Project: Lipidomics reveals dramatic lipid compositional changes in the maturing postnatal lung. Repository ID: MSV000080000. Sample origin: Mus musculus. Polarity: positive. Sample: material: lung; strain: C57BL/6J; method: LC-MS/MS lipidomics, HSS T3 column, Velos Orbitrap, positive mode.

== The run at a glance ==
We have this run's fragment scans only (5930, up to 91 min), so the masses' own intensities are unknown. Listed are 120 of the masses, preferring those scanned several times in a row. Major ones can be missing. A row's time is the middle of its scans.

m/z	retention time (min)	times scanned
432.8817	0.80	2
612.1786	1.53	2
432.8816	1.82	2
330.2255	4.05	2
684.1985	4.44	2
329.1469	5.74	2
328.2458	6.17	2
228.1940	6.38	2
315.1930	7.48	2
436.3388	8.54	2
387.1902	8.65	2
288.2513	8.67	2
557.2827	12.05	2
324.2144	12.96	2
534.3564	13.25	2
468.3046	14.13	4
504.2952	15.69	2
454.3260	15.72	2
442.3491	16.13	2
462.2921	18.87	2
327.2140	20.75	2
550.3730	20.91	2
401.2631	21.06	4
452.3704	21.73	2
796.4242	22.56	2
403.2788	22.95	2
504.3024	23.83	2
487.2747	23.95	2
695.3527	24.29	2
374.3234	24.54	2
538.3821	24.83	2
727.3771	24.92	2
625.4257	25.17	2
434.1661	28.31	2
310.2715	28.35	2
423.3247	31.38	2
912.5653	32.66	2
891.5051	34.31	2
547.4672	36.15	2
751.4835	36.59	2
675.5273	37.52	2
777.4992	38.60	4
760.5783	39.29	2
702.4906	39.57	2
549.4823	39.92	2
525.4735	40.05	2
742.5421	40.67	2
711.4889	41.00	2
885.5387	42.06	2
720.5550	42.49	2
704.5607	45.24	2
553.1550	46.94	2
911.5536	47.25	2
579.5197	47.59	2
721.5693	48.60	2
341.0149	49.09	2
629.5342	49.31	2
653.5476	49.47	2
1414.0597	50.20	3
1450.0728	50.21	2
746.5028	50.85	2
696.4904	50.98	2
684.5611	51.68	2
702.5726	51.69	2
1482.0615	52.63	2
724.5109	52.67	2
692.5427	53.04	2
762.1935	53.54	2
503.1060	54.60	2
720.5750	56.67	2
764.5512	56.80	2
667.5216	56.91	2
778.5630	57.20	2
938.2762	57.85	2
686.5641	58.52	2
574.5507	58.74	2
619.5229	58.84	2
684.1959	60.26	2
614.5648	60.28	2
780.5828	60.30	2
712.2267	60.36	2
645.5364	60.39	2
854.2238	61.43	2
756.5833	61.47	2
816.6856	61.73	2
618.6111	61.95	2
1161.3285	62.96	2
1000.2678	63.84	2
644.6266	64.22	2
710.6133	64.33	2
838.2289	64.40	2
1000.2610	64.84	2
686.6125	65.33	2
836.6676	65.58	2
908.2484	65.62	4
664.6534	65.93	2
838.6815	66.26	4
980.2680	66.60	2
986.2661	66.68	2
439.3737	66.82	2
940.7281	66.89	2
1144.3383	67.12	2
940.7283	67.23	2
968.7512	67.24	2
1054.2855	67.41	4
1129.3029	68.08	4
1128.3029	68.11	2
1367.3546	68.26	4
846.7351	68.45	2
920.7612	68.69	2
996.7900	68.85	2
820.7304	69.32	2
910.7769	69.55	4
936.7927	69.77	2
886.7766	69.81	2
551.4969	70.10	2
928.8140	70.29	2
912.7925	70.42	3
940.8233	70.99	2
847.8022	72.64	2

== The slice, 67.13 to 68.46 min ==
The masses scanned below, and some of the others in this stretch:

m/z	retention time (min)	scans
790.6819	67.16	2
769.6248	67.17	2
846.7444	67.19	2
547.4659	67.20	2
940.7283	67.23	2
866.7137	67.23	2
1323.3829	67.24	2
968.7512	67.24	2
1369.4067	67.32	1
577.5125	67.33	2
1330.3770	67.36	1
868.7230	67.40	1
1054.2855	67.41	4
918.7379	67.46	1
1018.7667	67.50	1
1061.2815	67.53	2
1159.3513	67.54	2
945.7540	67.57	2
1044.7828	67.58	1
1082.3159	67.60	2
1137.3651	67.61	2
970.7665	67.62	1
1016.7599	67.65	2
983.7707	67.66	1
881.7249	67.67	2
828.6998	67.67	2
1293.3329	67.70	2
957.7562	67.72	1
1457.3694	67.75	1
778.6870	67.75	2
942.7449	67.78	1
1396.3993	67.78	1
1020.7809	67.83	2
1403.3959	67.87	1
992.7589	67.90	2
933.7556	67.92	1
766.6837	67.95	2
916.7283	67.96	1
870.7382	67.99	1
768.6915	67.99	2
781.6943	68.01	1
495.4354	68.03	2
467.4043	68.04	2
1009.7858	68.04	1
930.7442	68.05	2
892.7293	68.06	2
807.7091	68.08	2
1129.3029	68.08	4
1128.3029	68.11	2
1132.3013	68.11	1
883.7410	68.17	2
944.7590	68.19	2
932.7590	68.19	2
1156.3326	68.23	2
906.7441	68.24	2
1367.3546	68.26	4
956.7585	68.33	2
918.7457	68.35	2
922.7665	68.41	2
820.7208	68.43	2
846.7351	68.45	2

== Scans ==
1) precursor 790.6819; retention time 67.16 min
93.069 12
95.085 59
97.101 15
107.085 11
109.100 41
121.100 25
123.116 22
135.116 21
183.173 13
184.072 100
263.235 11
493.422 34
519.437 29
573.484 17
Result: Lipid: TG 46:3 (C49H88O6, [M+NH4]+). Sum composition; the individual chains are not resolved.
Annotated peaks:
93.069 C7H9+
95.085 C7H11+
97.101 C7H13+
107.085 C8H11+
109.100 C8H13+
121.100 C9H13+
123.116 C9H15+
135.116 C10H15+
183.173 C12H23O+
263.235 C18H31O+
493.422 C31H57O4+
519.437 C33H59O4+
573.484 C37H65O4+

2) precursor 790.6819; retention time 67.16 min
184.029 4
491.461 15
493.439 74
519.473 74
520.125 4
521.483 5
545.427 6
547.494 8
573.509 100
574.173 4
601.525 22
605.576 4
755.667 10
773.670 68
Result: Ion formula probably C49H92NO6+. (p = 0.73).
Annotated peaks:
519.473 C34H63O3+
573.509 C37H67NO3+•

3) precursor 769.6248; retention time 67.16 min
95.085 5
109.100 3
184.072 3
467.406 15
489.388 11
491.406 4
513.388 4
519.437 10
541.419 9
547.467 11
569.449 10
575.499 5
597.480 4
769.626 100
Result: Likely formula C47H86O6 ([M+Na]+, ion C47H86NaO6+). (p = 0.92). Likely class: Glycerolipids.
Annotated peaks:
95.085 C7H11+
109.100 C8H13+
489.388 C29H54NaO4+
513.388 C31H54NaO4+
541.419 C33H58NaO4+
569.449 C35H62NaO4+
597.480 C37H66NaO4+
769.626 precursor

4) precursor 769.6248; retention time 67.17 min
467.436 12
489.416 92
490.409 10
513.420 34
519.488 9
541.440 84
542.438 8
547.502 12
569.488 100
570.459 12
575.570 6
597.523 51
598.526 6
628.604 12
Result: Likely formula C47H86O6 ([M+Na]+, ion C47H86NaO6+). (p = 0.87). Likely class: Glycerolipids. A better scan would help confirm this.
Annotated peaks:
541.440 C30H62NaO6+
547.502 C34H68NaO3+
570.459 C35H63NaO4+•

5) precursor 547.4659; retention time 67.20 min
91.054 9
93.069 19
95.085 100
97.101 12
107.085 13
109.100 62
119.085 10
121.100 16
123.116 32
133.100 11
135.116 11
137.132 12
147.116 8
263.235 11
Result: Likely formula C35H64O5 ([M+H-H2O]+, ion C35H63O4+). (p = 0.89). Likely class: Glycerolipids.
Annotated peaks:
91.054 C7H7+
93.069 C7H9+
95.085 C7H11+
97.101 C7H13+
107.085 C8H11+
109.100 C8H13+
119.085 C9H11+
121.100 C9H13+
123.116 C9H15+
133.100 C10H13+
135.116 C10H15+
137.132 C10H17+
147.116 C11H15+
263.235 C18H31O+

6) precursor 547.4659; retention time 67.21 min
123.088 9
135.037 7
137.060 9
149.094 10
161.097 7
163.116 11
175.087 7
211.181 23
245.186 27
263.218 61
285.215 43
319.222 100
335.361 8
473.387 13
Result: Composition C35H63O4+; not identified further. A better scan would help confirm this. Much of the strong signal is not assigned to this ion.

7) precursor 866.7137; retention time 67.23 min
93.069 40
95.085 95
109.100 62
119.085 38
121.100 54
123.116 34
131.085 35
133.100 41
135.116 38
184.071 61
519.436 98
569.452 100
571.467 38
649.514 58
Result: [M+NH4]+ of TG 52:7, C55H92O6 (rule-based lipid annotation).
Annotated peaks:
93.069 C7H9+
95.085 C7H11+
109.100 C8H13+
119.085 C9H11+
121.100 C9H13+
123.116 C9H15+
131.085 C10H11+
133.100 C10H13+
135.116 C10H15+
519.436 C33H59O4+
569.452 C37H61O4+
571.467 C37H63O4+
649.514 C43H69O4+

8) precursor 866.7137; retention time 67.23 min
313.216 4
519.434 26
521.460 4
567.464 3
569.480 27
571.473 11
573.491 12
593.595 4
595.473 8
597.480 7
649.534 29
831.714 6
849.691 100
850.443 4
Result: Ion formula probably C55H96NO6+.
Annotated peaks:
649.534 C40H73O6+
849.691 C55H93O6+ (NH3 lost)

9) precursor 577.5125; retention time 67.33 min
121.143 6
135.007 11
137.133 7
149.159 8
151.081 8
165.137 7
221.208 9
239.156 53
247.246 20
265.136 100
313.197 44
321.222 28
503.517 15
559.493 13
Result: Composition C37H69O4+; not identified further. A better scan would help confirm this.

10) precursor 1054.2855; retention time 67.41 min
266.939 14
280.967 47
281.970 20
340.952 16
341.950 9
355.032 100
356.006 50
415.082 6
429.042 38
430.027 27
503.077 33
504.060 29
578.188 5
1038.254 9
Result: Likely siloxane background ion. A better scan would help confirm this. (p = 0.93)

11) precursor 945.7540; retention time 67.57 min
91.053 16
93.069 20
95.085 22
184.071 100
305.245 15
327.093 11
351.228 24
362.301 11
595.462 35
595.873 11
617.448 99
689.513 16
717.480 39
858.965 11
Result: Low-mass fragments fit 95.085 C7H11+, 93.069 C7H9+, 91.053 C7H7+.

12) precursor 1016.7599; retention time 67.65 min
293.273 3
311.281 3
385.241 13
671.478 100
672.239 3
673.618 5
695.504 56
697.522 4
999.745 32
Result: Composition C67H102NO6+; not identified further. (p = 0.96). Likely class: Glycerolipids. A better scan would help confirm this.
Annotated peaks:
671.478 C48H63O2+
695.504 C50H65NO+•

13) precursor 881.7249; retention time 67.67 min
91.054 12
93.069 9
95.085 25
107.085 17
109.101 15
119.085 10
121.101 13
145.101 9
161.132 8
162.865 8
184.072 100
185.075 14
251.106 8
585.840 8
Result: Low-mass fragments fit 145.101 C11H13+, 119.085 C9H11+, 109.101 C8H13+, 107.085 C8H11+, 95.085 C7H11+, 93.069 C7H9+, 91.054 C7H7+.

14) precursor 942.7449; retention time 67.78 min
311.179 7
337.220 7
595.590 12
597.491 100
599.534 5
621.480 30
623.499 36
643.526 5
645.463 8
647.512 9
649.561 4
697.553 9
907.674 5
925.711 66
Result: Composition C61H100NO6+; not identified further. (p = 0.96). Likely class: Glycerolipids.
Annotated peaks:
311.179 C24H23+
599.534 C40H71O3+
623.499 C41H67O4+
643.526 C41H71O5+
697.553 C48H73O3+

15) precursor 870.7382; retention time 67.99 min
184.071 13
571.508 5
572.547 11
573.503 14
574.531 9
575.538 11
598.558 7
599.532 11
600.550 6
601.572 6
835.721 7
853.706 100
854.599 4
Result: Ion formula probably C55H98NO6+. What was isolated is the M+2 isotope of that ion. (p = 0.83)

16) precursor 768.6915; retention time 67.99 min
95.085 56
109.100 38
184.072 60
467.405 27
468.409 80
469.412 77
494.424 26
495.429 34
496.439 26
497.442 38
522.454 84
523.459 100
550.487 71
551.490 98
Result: Low-mass fragments fit 109.100 C8H13+, 95.085 C7H11+.

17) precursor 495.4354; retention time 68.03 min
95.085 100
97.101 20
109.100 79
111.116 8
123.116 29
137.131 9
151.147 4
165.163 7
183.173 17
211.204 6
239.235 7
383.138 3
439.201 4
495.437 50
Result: Ion formula probably C31H59O4+.
Annotated peaks:
95.085 C7H11+
97.101 C7H13+
109.100 C8H13+
111.116 C8H15+
123.116 C9H15+
137.131 C10H17+
165.163 C12H21+
183.173 C12H23O+
211.204 C14H27O+
239.235 C16H31O+
495.437 precursor

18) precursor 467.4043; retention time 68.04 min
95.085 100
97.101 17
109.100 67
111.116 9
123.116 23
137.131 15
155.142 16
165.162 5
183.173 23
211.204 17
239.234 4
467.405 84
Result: Ion formula probably C29H55O4+.
Annotated peaks:
95.085 C7H11+
97.101 C7H13+
109.100 C8H13+
111.116 C8H15+
123.116 C9H15+
137.131 C10H17+
155.142 C10H19O+
165.162 C12H21+
183.173 C12H23O+
211.204 C14H27O+
467.405 precursor

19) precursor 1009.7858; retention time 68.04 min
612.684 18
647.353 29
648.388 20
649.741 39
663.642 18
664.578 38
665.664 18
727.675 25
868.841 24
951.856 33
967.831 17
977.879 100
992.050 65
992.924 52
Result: Ion formula probably C65H105N2O6+. This ion alone may not settle the call. Much of the strong signal is not assigned to this ion.

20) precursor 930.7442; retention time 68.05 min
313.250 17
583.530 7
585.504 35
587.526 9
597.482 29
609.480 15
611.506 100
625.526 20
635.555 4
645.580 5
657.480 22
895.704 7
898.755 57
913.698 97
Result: Ion formula probably C60H100NO6+. (p = 0.76). Likely class: Glycerolipids.
Annotated peaks:
313.250 C22H33O+
585.504 C35H69O6+
597.482 C39H65O4+
635.555 C40H75O5+

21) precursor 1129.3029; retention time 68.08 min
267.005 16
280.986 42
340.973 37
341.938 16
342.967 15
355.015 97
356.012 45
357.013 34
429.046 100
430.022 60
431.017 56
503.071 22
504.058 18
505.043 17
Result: Likely siloxane background ion. A better scan would help confirm this. (p = 0.93)

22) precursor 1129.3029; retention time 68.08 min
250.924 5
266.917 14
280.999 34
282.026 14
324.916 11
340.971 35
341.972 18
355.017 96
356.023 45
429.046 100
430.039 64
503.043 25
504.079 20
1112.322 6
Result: Likely siloxane background ion. A better scan would help confirm this. (p = 0.93)

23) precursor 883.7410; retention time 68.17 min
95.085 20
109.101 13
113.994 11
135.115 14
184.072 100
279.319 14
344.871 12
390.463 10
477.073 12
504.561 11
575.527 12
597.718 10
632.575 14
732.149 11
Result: Low-mass fragments fit 135.115 C10H15+, 95.085 C7H11+.

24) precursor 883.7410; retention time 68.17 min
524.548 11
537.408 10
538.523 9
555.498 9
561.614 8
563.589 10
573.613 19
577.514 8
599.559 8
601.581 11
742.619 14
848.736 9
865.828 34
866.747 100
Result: Ion formula probably C55H99N2O6+. This ion alone may not settle the call.

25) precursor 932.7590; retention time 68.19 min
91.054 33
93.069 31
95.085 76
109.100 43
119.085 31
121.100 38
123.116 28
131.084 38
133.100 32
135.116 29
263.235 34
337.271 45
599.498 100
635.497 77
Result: Level 3: TG 57:9 | C60H98O6 | [M+NH4]+.
Annotated peaks:
91.054 C7H7+
93.069 C7H9+
95.085 C7H11+
109.100 C8H13+
119.085 C9H11+
121.100 C9H13+
123.116 C9H15+
131.084 C10H11+
133.100 C10H13+
135.116 C10H15+
263.235 C18H31O+
337.271 C21H37O3+
599.498 C39H67O4+
635.497 C42H67O4+

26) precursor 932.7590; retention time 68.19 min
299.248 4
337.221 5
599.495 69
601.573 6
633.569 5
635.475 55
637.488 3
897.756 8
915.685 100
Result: Composition C60H102NO6+; not identified further. A better scan would help confirm this. Much of the strong signal is not assigned to this ion.

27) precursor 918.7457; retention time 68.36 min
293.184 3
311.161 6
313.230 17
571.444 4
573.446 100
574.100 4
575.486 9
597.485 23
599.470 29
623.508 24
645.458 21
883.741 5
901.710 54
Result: Composition C59H100NO6+; not identified further. (p = 1.00). Likely class: Glycerolipids.
Annotated peaks:
311.161 C20H23O3+
573.446 C36H61O5+
597.485 C39H65O4+
623.508 C37H69NO6+•

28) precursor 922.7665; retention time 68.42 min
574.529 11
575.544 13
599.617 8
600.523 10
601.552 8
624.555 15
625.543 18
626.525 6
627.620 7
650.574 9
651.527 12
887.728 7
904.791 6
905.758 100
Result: Ion formula probably C59H102NO6+. What was isolated is the M+2 isotope of that ion.

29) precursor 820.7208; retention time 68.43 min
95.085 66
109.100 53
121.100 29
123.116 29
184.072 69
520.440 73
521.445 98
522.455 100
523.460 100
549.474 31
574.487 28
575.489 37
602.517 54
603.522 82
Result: Low-mass fragments fit 123.116 C9H15+, 121.100 C9H13+, 109.100 C8H13+, 95.085 C7H11+.

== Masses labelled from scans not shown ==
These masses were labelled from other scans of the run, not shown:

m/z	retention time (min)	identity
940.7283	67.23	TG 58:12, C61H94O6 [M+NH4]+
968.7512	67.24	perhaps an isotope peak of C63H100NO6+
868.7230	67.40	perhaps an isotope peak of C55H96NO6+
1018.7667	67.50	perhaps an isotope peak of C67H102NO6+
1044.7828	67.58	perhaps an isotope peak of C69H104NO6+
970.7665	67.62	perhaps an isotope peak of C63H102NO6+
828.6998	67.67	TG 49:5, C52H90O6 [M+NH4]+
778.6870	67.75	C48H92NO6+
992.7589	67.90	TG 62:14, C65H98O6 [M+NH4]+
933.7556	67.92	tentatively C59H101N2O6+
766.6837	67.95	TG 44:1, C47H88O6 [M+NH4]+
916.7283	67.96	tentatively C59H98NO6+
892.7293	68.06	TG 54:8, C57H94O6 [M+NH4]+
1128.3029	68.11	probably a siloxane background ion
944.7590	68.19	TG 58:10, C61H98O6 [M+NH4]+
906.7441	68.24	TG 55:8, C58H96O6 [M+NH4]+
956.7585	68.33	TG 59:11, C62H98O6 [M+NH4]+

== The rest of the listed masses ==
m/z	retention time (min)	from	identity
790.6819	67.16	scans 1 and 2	TG 46:3, C49H88O6 [M+NH4]+
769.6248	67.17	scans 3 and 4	probably C47H86O6 [M+Na]+
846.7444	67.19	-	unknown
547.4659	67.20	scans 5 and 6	probably C35H64O5 [M+H-H2O]+
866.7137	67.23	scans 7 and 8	TG 52:7, C55H92O6 [M+NH4]+
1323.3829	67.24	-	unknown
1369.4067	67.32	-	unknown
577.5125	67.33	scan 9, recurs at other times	probably C37H69O4+ (perhaps background, or a peak's tail)
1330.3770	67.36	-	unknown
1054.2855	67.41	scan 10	probably a siloxane background ion
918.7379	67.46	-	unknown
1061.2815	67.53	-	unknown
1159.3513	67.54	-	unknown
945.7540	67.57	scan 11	unknown
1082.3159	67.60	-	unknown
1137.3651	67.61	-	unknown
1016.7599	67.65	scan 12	probably C67H102NO6+
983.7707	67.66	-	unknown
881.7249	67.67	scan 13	unknown
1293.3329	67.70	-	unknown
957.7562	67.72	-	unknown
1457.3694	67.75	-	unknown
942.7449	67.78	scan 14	C61H100NO6+
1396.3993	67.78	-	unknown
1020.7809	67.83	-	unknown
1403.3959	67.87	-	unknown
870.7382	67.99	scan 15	perhaps an isotope peak of C55H98NO6+
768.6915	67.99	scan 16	unknown
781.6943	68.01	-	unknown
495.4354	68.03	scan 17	tentatively C31H59O4+
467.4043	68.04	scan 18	tentatively C29H55O4+
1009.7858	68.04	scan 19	tentatively C65H105N2O6+ (the spectrum may be mixed)
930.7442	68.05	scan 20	tentatively C60H100NO6+
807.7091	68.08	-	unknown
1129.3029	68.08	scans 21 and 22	probably a siloxane background ion
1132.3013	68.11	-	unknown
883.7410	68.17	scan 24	tentatively C55H99N2O6+
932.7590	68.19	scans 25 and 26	TG 57:9, C60H98O6 [M+NH4]+
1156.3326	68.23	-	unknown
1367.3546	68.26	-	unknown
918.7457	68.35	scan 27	C59H100NO6+
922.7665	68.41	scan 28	perhaps an isotope peak of C59H102NO6+
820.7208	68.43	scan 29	unknown
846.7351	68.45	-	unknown